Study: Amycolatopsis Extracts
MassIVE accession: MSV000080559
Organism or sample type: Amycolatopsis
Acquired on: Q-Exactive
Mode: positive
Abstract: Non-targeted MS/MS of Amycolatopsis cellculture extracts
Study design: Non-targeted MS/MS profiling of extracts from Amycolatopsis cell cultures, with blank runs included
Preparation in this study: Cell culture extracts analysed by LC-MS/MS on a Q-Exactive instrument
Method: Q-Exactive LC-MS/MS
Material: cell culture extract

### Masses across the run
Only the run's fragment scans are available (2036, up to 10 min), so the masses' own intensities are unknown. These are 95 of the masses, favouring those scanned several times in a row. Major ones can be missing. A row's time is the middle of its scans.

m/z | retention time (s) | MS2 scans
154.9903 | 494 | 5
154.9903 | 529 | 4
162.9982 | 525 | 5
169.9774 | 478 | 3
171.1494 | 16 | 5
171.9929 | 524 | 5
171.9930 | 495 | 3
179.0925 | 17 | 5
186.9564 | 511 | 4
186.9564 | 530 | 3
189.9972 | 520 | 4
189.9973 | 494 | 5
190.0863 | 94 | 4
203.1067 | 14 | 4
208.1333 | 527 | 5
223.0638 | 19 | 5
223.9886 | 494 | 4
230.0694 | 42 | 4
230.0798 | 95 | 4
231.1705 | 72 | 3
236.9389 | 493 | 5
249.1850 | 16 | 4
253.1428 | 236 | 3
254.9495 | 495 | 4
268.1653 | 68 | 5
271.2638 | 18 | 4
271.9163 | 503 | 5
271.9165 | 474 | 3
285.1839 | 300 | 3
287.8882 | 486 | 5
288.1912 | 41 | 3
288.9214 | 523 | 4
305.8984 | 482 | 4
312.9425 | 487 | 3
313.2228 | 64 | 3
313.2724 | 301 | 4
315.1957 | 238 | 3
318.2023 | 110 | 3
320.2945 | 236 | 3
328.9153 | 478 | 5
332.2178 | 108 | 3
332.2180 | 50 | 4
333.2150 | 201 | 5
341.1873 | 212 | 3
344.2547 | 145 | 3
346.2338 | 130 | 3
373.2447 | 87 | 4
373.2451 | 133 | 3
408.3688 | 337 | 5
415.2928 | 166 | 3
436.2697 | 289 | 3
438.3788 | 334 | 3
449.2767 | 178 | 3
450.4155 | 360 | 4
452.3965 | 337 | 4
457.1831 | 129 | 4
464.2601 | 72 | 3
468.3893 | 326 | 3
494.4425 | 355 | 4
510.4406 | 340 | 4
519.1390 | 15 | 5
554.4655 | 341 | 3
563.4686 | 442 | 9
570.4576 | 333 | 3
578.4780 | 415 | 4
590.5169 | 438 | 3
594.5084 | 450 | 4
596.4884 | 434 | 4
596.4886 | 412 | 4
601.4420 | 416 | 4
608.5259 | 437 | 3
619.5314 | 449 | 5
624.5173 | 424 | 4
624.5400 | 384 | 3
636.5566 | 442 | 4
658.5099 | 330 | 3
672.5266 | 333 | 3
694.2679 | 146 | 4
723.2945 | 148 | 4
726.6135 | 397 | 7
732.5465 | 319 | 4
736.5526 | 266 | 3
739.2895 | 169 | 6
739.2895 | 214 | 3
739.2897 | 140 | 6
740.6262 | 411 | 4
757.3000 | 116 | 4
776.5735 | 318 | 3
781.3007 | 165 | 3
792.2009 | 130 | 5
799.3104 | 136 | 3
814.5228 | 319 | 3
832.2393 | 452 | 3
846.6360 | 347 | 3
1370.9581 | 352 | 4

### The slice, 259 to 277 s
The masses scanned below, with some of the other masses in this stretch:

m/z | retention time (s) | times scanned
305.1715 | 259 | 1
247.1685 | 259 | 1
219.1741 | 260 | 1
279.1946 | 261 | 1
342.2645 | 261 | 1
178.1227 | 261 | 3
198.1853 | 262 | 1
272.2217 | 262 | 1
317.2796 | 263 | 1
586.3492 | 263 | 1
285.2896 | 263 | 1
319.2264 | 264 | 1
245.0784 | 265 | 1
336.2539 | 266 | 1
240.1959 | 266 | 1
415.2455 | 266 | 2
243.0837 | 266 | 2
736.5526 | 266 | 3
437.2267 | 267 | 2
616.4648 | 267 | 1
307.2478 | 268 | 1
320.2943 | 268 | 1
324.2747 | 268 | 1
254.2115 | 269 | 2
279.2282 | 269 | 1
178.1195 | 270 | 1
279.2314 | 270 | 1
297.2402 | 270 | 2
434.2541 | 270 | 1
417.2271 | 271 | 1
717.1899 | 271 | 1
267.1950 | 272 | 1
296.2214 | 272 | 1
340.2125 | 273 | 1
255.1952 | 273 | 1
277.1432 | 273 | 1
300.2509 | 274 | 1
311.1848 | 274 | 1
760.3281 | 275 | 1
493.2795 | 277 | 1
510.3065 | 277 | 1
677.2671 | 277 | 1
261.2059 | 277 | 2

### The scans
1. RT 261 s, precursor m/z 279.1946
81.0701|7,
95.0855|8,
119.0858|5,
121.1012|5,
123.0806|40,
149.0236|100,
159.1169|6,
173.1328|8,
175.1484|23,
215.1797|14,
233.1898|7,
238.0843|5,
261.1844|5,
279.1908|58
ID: Neutral losses: CH2O2 + H2O to 215.1797. Formula candidates: C17H27O3+ 0.88. Assuming C17H27O3+: fragments: 261.1844 C17H25O2+, 233.1898 C16H25O+, 215.1797 C16H23+, 175.1484 C13H19+, 173.1328 C13H17+, 159.1169 C12H15+, 123.0806 C8H11O+, 121.1012 C9H13+, 119.0858 C9H11+, 95.0855 C7H11+, 81.0701 C6H9+.

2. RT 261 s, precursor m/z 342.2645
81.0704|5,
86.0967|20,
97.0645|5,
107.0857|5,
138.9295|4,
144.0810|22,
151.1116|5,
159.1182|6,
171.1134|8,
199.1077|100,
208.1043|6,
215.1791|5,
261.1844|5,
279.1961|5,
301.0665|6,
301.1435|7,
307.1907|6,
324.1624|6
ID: Small ions: 107.0857 C8H11+, 86.0967 C5H12N+. Often a marker: 86.0967 (leucine or isoleucine immonium); isomers are possible.

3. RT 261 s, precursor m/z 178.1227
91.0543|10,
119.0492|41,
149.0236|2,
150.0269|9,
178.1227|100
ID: Ion formula C11H16NO+; adduct and structure open.
Peak formulas, by exact mass: 178.1227 precursor; 119.0492 C8H7O+ (loss of C3H9N); 91.0543 C7H7+ (loss of C4H9NO)
Chance of each structure for C11H16NO [M]+: 0.31 trimethyl(phenacyl)azanium, C[N+](C)(C)CC(=O)c1ccccc1; 0.69 not listed

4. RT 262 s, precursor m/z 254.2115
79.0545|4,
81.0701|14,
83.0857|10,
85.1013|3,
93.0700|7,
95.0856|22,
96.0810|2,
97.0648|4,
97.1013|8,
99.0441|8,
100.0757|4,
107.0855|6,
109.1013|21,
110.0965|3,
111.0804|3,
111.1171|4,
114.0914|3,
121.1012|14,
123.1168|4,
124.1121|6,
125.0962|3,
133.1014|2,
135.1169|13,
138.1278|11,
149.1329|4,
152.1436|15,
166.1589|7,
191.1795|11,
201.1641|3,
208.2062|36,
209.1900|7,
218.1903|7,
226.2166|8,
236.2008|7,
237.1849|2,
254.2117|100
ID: Ion formula C15H28NO2+; adduct and structure open.
Peak formulas, by exact mass: 254.2117 precursor; 237.1849 C15H25O2+ (loss of NH3); 236.2008 C15H26NO+ (loss of H2O); 226.2166 C14H28NO+ (loss of CO); 218.1903 C15H24N+ (loss of 2 H2O); 209.1900 C14H25O+ (loss of CH3NO); 208.2062 C14H26N+ (loss of CH2O2); 201.1641 C15H21+ (loss of 2 H2O + NH3); 191.1795 C14H23+ (loss of CH5NO2); 166.1589 C11H20N+ (loss of C4H8O2); 152.1436 C10H18N+; 149.1329 C11H17+; 138.1278 C9H16N+; 135.1169 C10H15+; 133.1014 C10H13+; 125.0962 C8H13O+; 124.1121 C8H14N+; 123.1168 C9H15+; 121.1012 C9H13+; 114.0914 C6H12NO+; 111.1171 C8H15+; 111.0804 C7H11O+; 110.0965 C7H12N+; 109.1013 C8H13+; 107.0855 C8H11+; 100.0757 C5H10NO+; 99.0441 C5H7O2+; 97.1013 C7H13+; 97.0648 C6H9O+; 96.0810 C6H10N+; 95.0856 C7H11+; 93.0700 C7H9+; 85.1013 C6H13+; 83.0857 C6H11+; 81.0701 C6H9+; 79.0545 C6H7+

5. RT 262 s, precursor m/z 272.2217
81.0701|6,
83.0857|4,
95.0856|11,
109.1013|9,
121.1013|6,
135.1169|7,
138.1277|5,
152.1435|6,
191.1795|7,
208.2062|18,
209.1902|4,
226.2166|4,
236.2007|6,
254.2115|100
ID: Likely formula C15H29NO3 ([M+H]+, ion C15H30NO3+).
Peak formulas, by exact mass: 254.2115 C15H28NO2+ (loss of H2O); 236.2007 C15H26NO+ (loss of 2 H2O); 226.2166 C14H28NO+ (loss of CH2O2); 209.1902 C14H25O+ (loss of CH5NO2); 208.2062 C14H26N+ (loss of CH2O2 + H2O); 191.1795 C14H23+; 152.1435 C10H18N+; 138.1277 C9H16N+; 135.1169 C10H15+; 121.1013 C9H13+; 109.1013 C8H13+; 95.0856 C7H11+; 83.0857 C6H11+; 81.0701 C6H9+
Chance of each structure for C15H29NO3 [M+H]+: 0.16 15-amino-15-oxopentadecanoic acid, NC(=O)CCCCCCCCCCCCCC(=O)O (in silico); 0.84 not listed

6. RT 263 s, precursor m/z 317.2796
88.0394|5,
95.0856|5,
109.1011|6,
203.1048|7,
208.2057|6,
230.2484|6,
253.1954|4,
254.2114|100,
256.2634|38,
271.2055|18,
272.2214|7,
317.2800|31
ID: Ion formula C17H37N2O3+; adduct and structure open.
Peak formulas, by exact mass: 317.2800 precursor; 272.2214 C15H30NO3+ (loss of C2H7N); 256.2634 C16H34NO+ (loss of CH3NO2); 254.2114 C15H28NO2+; 230.2484 C14H32NO+ (loss of C3H5NO2); 208.2057 C14H26N+; 109.1011 C8H13+; 95.0856 C7H11+; 88.0394 C3H6NO2+

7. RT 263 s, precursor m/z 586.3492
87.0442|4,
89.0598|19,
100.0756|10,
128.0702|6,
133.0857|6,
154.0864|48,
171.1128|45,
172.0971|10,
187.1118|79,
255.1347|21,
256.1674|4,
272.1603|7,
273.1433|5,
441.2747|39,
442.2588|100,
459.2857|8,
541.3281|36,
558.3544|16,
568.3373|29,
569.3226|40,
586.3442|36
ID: Ion formula C32H48N3O7+; adduct and structure open.
Peak formulas, by exact mass: 586.3442 precursor; 569.3226 C32H45N2O7+ (loss of NH3); 568.3373 C32H46N3O6+ (loss of H2O); 558.3544 C31H48N3O6+ (loss of CO); 541.3281 C31H45N2O6+ (loss of CH3NO); 459.2857 C26H39N2O5+; 442.2588 C26H36NO5+; 441.2747 C26H37N2O4+; 273.1433 C12H21N2O5+; 272.1603 C12H22N3O4+; 255.1347 C12H19N2O4+; 187.1118 C13H15O+; 172.0971 C8H14NO3+; 171.1128 C8H15N2O2+; 154.0864 C8H12NO2+; 128.0702 C6H10NO2+; 100.0756 C5H10NO+; 87.0442 C4H7O2+

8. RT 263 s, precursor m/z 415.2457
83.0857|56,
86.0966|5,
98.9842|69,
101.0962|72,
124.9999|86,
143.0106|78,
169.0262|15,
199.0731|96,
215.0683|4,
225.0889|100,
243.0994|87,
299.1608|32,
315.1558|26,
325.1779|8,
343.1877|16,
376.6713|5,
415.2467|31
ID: C18H39O8P, [M+H]+: CCCCOCCOP(=O)(OCCOCCCC)OCCOCCC(C)O or an isomer (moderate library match).
Peak formulas, by exact mass: 415.2467 precursor; 343.1877 C14H32O7P+ (loss of C4H8O); 315.1558 C12H28O7P+; 299.1608 C12H28O6P+; 243.0994 C8H20O6P+; 225.0889 C8H18O5P+; 215.0683 C6H16O6P+; 199.0731 C6H16O5P+; 169.0262 C4H10O5P+; 143.0106 C2H8O5P+; 124.9999 C2H6O4P+; 101.0962 C6H13O+; 98.9842 H4O4P+; 83.0857 C6H11+

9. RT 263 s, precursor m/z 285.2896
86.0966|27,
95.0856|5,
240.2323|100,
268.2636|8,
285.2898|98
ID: Likely formula C17H36N2O ([M+H]+, ion C17H37N2O+).
Peak formulas, by exact mass: 285.2898 precursor; 268.2636 C17H34NO+ (loss of NH3); 240.2323 C15H30NO+ (loss of C2H7N); 95.0856 C7H11+; 86.0966 C5H12N+

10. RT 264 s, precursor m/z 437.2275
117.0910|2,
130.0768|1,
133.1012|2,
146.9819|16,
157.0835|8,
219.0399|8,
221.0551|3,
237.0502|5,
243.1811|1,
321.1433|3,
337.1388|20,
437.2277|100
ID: Elutes with scan 8, and the two masses fit one molecule, C18H39O8P, as [M+H]+ there and [M+Na]+ here. So this ion is probably C18H39NaO8P+.
Peak formulas, by exact mass: 437.2277 precursor; 337.1388 C12H27NaO7P+; 321.1433 C12H27NaO6P+; 237.0502 C6H15NaO6P+; 221.0551 C6H15NaO5P+; 219.0399 C6H13NaO5P+; 157.0835 C6H14NaO3+; 146.9819 C2H5NaO4P+; 133.1012 C10H13+; 117.0910 C6H13O2+
Chance of each structure for C18H39O8P [M+Na]+: 0.36 bis(2-butoxyethyl) 2-(4-hydroxybutoxy)ethyl phosphate, CCCCOCCOP(=O)(OCCOCCCC)OCCOCCCCO; 0.25 bis(2-butoxyethyl) 2-(3-hydroxybutoxy)ethyl phosphate, CCCCOCCOP(=O)(OCCOCCCC)OCCOCCC(C)O; 0.04 bis(2-butoxyethyl) 2-(2-hydroxybutoxy)ethyl phosphate, CCCCOCCOP(=O)(OCCOCCCC)OCCOCC(O)CC (in silico); 0.35 not listed

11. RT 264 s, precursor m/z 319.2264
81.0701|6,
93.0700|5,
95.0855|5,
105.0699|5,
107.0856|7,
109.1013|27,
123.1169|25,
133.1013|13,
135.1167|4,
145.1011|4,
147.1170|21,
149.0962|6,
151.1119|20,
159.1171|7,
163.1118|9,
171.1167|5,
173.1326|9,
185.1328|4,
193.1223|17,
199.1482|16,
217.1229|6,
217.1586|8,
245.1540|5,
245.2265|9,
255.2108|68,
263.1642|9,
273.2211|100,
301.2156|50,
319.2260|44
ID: Ion formula C20H31O3+; adduct and structure open. Class: Prenol lipids.
Peak formulas, by exact mass: 319.2260 precursor; 301.2156 C20H29O2+ (loss of H2O); 273.2211 C19H29O+ (loss of CH2O2); 263.1642 C16H23O3+ (loss of C4H8); 255.2108 C19H27+ (loss of CH2O2 + H2O); 245.2265 C18H29+ (loss of C2H2O3); 245.1540 C16H21O2+ (loss of C4H10O); 217.1586 C15H21O+; 217.1229 C14H17O2+; 199.1482 C15H19+; 193.1223 C12H17O2+; 185.1328 C14H17+; 173.1326 C13H17+; 171.1167 C13H15+; 163.1118 C11H15O+; 159.1171 C12H15+; 151.1119 C10H15O+; 149.0962 C10H13O+; 147.1170 C11H15+; 145.1011 C11H13+; 135.1167 C10H15+; 133.1013 C10H13+; 123.1169 C9H15+; 109.1013 C8H13+; 107.0856 C8H11+; 105.0699 C8H9+; 95.0855 C7H11+; 93.0700 C7H9+; 81.0701 C6H9+

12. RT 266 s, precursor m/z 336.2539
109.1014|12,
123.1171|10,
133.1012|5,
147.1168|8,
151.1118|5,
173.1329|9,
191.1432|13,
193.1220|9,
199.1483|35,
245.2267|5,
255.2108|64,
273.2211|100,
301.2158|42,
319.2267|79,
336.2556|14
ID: Ion formula C20H34NO3+; adduct and structure open. Class: Prenol lipids.
Peak formulas, by exact mass: 336.2556 precursor; 319.2267 C20H31O3+ (loss of NH3); 301.2158 C20H29O2+ (loss of H2O + NH3); 273.2211 C19H29O+ (loss of CH5NO2); 255.2108 C19H27+; 245.2267 C18H29+ (loss of C2H5NO3); 193.1220 C12H17O2+; 191.1432 C13H19O+; 173.1329 C13H17+; 151.1118 C10H15O+; 147.1168 C11H15+; 133.1012 C10H13+; 123.1171 C9H15+; 109.1014 C8H13+

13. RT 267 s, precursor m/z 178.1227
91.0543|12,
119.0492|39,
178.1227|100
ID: Ion formula C11H16NO+; adduct and structure open.
Peak formulas, by exact mass: 178.1227 precursor; 119.0492 C8H7O+ (loss of C3H9N); 91.0543 C7H7+ (loss of C4H9NO)

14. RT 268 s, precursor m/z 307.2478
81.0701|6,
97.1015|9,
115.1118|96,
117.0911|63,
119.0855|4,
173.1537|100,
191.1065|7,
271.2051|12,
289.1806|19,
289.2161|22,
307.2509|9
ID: Likely formula C16H34O5 ([M+H]+, ion C16H35O5+). Class: Organooxygen compounds.
Peak formulas, by exact mass: 307.2509 precursor; 173.1537 C10H21O2+; 119.0855 C9H11+; 117.0911 C6H13O2+; 115.1118 C7H15O+; 97.1015 C7H13+; 81.0701 C6H9+

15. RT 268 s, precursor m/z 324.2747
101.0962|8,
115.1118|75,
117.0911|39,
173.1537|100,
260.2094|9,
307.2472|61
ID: Elutes with scan 14, and together they fit one molecule, C16H34O5, as [M+H]+ there and [M+NH4]+ here. So this ion is probably C16H38NO5+.
Peak formulas, by exact mass: 307.2472 C16H35O5+ (loss of NH3); 173.1537 C10H21O2+; 117.0911 C6H13O2+; 115.1118 C7H15O+; 101.0962 C6H13O+
Chance of each structure for C16H34O5 [M+NH4]+: 0.45 CCCCOCC(C)OCC(C)OCC(C)OCC(C)O; 0.16 3-[3-[3-(3-butoxypropoxy)propoxy]propoxy]propan-1-ol, CCCCOCCCOCCCOCCCOCCCO; 0.04 2-[2-[2-(2-butoxypropoxy)propoxy]propoxy]propan-1-ol, CCCCOC(C)COC(C)COC(C)COC(C)CO; 0.35 not listed

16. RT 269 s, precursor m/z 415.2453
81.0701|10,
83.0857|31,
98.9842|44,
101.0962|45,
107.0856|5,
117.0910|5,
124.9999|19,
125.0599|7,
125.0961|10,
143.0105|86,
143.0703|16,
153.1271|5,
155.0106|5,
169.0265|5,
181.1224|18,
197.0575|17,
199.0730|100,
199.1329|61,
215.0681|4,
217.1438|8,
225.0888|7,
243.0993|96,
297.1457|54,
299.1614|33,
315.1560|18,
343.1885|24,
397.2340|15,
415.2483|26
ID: C18H39O8P, [M+H]+: CCCCOCCOP(=O)(OCCOCCCC)OCCOCCC(C)O or an isomer (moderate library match).
Peak formulas, by exact mass: 415.2483 precursor; 397.2340 C18H38O7P+ (loss of H2O); 343.1885 C14H32O7P+ (loss of C4H8O); 315.1560 C12H28O7P+; 299.1614 C12H28O6P+; 297.1457 C12H26O6P+; 243.0993 C8H20O6P+; 225.0888 C8H18O5P+; 215.0681 C6H16O6P+; 199.0730 C6H16O5P+; 197.0575 C6H14O5P+; 169.0265 C4H10O5P+; 155.0106 C3H8O5P+; 143.0105 C2H8O5P+; 124.9999 C2H6O4P+; 117.0910 C6H13O2+; 101.0962 C6H13O+; 98.9842 H4O4P+; 83.0857 C6H11+; 81.0701 C6H9+

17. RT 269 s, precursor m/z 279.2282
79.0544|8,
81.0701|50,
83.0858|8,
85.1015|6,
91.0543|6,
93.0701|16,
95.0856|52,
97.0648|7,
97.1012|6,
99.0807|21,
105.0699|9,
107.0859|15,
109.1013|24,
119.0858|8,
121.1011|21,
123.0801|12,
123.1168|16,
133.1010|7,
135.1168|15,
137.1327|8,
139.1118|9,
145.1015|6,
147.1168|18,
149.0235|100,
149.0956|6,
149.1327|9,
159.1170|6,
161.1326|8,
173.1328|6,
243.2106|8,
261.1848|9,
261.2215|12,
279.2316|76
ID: Small ions: 99.0807 C6H11O+, 97.1012 C7H13+, 85.1015 C6H13+, 83.0858 C6H11+, 79.0544 C6H7+.

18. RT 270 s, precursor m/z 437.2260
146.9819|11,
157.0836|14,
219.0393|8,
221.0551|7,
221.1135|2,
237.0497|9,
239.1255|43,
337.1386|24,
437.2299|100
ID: Comes out with scan 8, and together they fit one molecule, C18H39O8P, as [M+H]+ there and [M+Na]+ here. That would make the ion C18H39NaO8P+.
Peak formulas, by exact mass: 437.2299 precursor; 337.1386 C12H27NaO7P+; 237.0497 C6H15NaO6P+; 221.0551 C6H15NaO5P+; 219.0393 C6H13NaO5P+; 157.0836 C6H14NaO3+; 146.9819 C2H5NaO4P+
Chance of each structure for C18H39O8P [M+Na]+: 0.36 bis(2-butoxyethyl) 2-(4-hydroxybutoxy)ethyl phosphate, CCCCOCCOP(=O)(OCCOCCCC)OCCOCCCCO; 0.25 bis(2-butoxyethyl) 2-(3-hydroxybutoxy)ethyl phosphate, CCCCOCCOP(=O)(OCCOCCCC)OCCOCCC(C)O; 0.04 bis(2-butoxyethyl) 2-(2-hydroxybutoxy)ethyl phosphate, CCCCOCCOP(=O)(OCCOCCCC)OCCOCC(O)CC (in silico); 0.35 not listed

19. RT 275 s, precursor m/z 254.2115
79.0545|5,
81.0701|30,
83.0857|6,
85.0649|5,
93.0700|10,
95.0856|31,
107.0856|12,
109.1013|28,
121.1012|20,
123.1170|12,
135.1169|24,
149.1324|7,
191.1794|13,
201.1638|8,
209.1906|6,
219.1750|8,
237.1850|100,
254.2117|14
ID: Ion formula C15H28NO2+; adduct and structure open.
Peak formulas, by exact mass: 254.2117 precursor; 237.1850 C15H25O2+ (loss of NH3); 219.1750 C15H23O+ (loss of H2O + NH3); 209.1906 C14H25O+ (loss of CH3NO); 201.1638 C15H21+ (loss of 2 H2O + NH3); 191.1794 C14H23+ (loss of CH5NO2); 149.1324 C11H17+; 135.1169 C10H15+; 123.1170 C9H15+; 121.1012 C9H13+; 109.1013 C8H13+; 107.0856 C8H11+; 95.0856 C7H11+; 93.0700 C7H9+; 85.0649 C5H9O+; 83.0857 C6H11+; 81.0701 C6H9+; 79.0545 C6H7+

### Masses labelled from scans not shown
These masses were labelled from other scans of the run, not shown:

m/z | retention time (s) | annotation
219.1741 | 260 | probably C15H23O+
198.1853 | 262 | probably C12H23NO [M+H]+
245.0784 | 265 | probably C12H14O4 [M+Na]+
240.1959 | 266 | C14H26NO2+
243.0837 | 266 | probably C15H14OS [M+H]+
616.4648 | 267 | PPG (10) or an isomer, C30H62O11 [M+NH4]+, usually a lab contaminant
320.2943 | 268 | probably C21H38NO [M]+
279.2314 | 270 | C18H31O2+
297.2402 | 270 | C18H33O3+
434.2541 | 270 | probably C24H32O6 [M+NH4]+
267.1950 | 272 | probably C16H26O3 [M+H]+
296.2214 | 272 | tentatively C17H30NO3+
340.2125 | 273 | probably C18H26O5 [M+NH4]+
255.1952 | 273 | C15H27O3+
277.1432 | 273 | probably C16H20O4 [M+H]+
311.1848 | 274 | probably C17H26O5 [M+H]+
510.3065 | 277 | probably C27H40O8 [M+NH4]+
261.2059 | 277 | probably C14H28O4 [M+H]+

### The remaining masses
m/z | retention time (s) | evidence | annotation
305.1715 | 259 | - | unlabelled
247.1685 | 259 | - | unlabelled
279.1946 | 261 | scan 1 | unlabelled
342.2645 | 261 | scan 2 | unlabelled
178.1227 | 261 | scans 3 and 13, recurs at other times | C11H16NO+ (perhaps background, or a peak's tail)
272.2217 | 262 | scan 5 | probably C15H29NO3 [M+H]+
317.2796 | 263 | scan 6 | C17H37N2O3+
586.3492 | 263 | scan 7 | C32H48N3O7+
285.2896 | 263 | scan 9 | probably C17H36N2O [M+H]+
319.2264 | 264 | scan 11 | C20H31O3+
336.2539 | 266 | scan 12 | C20H34NO3+
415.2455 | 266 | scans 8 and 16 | tentatively CCCCOCCOP(=O)(OCCOCCCC)OCCOCCC(C)O or an isomer, C18H39O8P [M+H]+, usually a lab contaminant
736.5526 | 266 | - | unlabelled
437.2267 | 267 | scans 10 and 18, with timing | probably [M+Na]+ of the molecule that gives 415.2455 (tentatively CCCCOCCOP(=O)(OCCOCCCC)OCCOCCC(C)O or an isomer), usually a lab contaminant
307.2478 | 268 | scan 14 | probably C16H34O5 [M+H]+
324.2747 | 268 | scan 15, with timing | probably [M+NH4]+ of the molecule that gives 307.2478 (C16H34O5)
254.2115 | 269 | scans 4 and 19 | C15H28NO2+
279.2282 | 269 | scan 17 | unlabelled
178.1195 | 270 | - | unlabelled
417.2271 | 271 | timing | probably [M+H]+ of the molecule that gives 434.2541 (C24H32O6)
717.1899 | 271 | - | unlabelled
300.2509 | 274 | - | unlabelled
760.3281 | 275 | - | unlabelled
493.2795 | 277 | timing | probably [M+H]+ of the molecule that gives 510.3065 (C27H40O8)
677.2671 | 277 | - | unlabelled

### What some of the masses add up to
- At 266 s, 2 masses probably come from one molecule, tentatively CCCCOCCOP(=O)(OCCOCCCC)OCCOCCC(C)O or an isomer (C18H39O8P), usually a lab contaminant: 415.2455 [M+H]+ and 437.2267 [M+Na]+.
- At 268 s, 2 masses probably come from one molecule, C16H34O5: 307.2478 [M+H]+ and 324.2747 [M+NH4]+.
- At 270 s, 2 masses probably come from one molecule, C24H32O6: 434.2541 [M+NH4]+ and 417.2271 [M+H]+.
- At 277 s, 2 masses probably come from one molecule, C27H40O8: 510.3065 [M+NH4]+ and 493.2795 [M+H]+.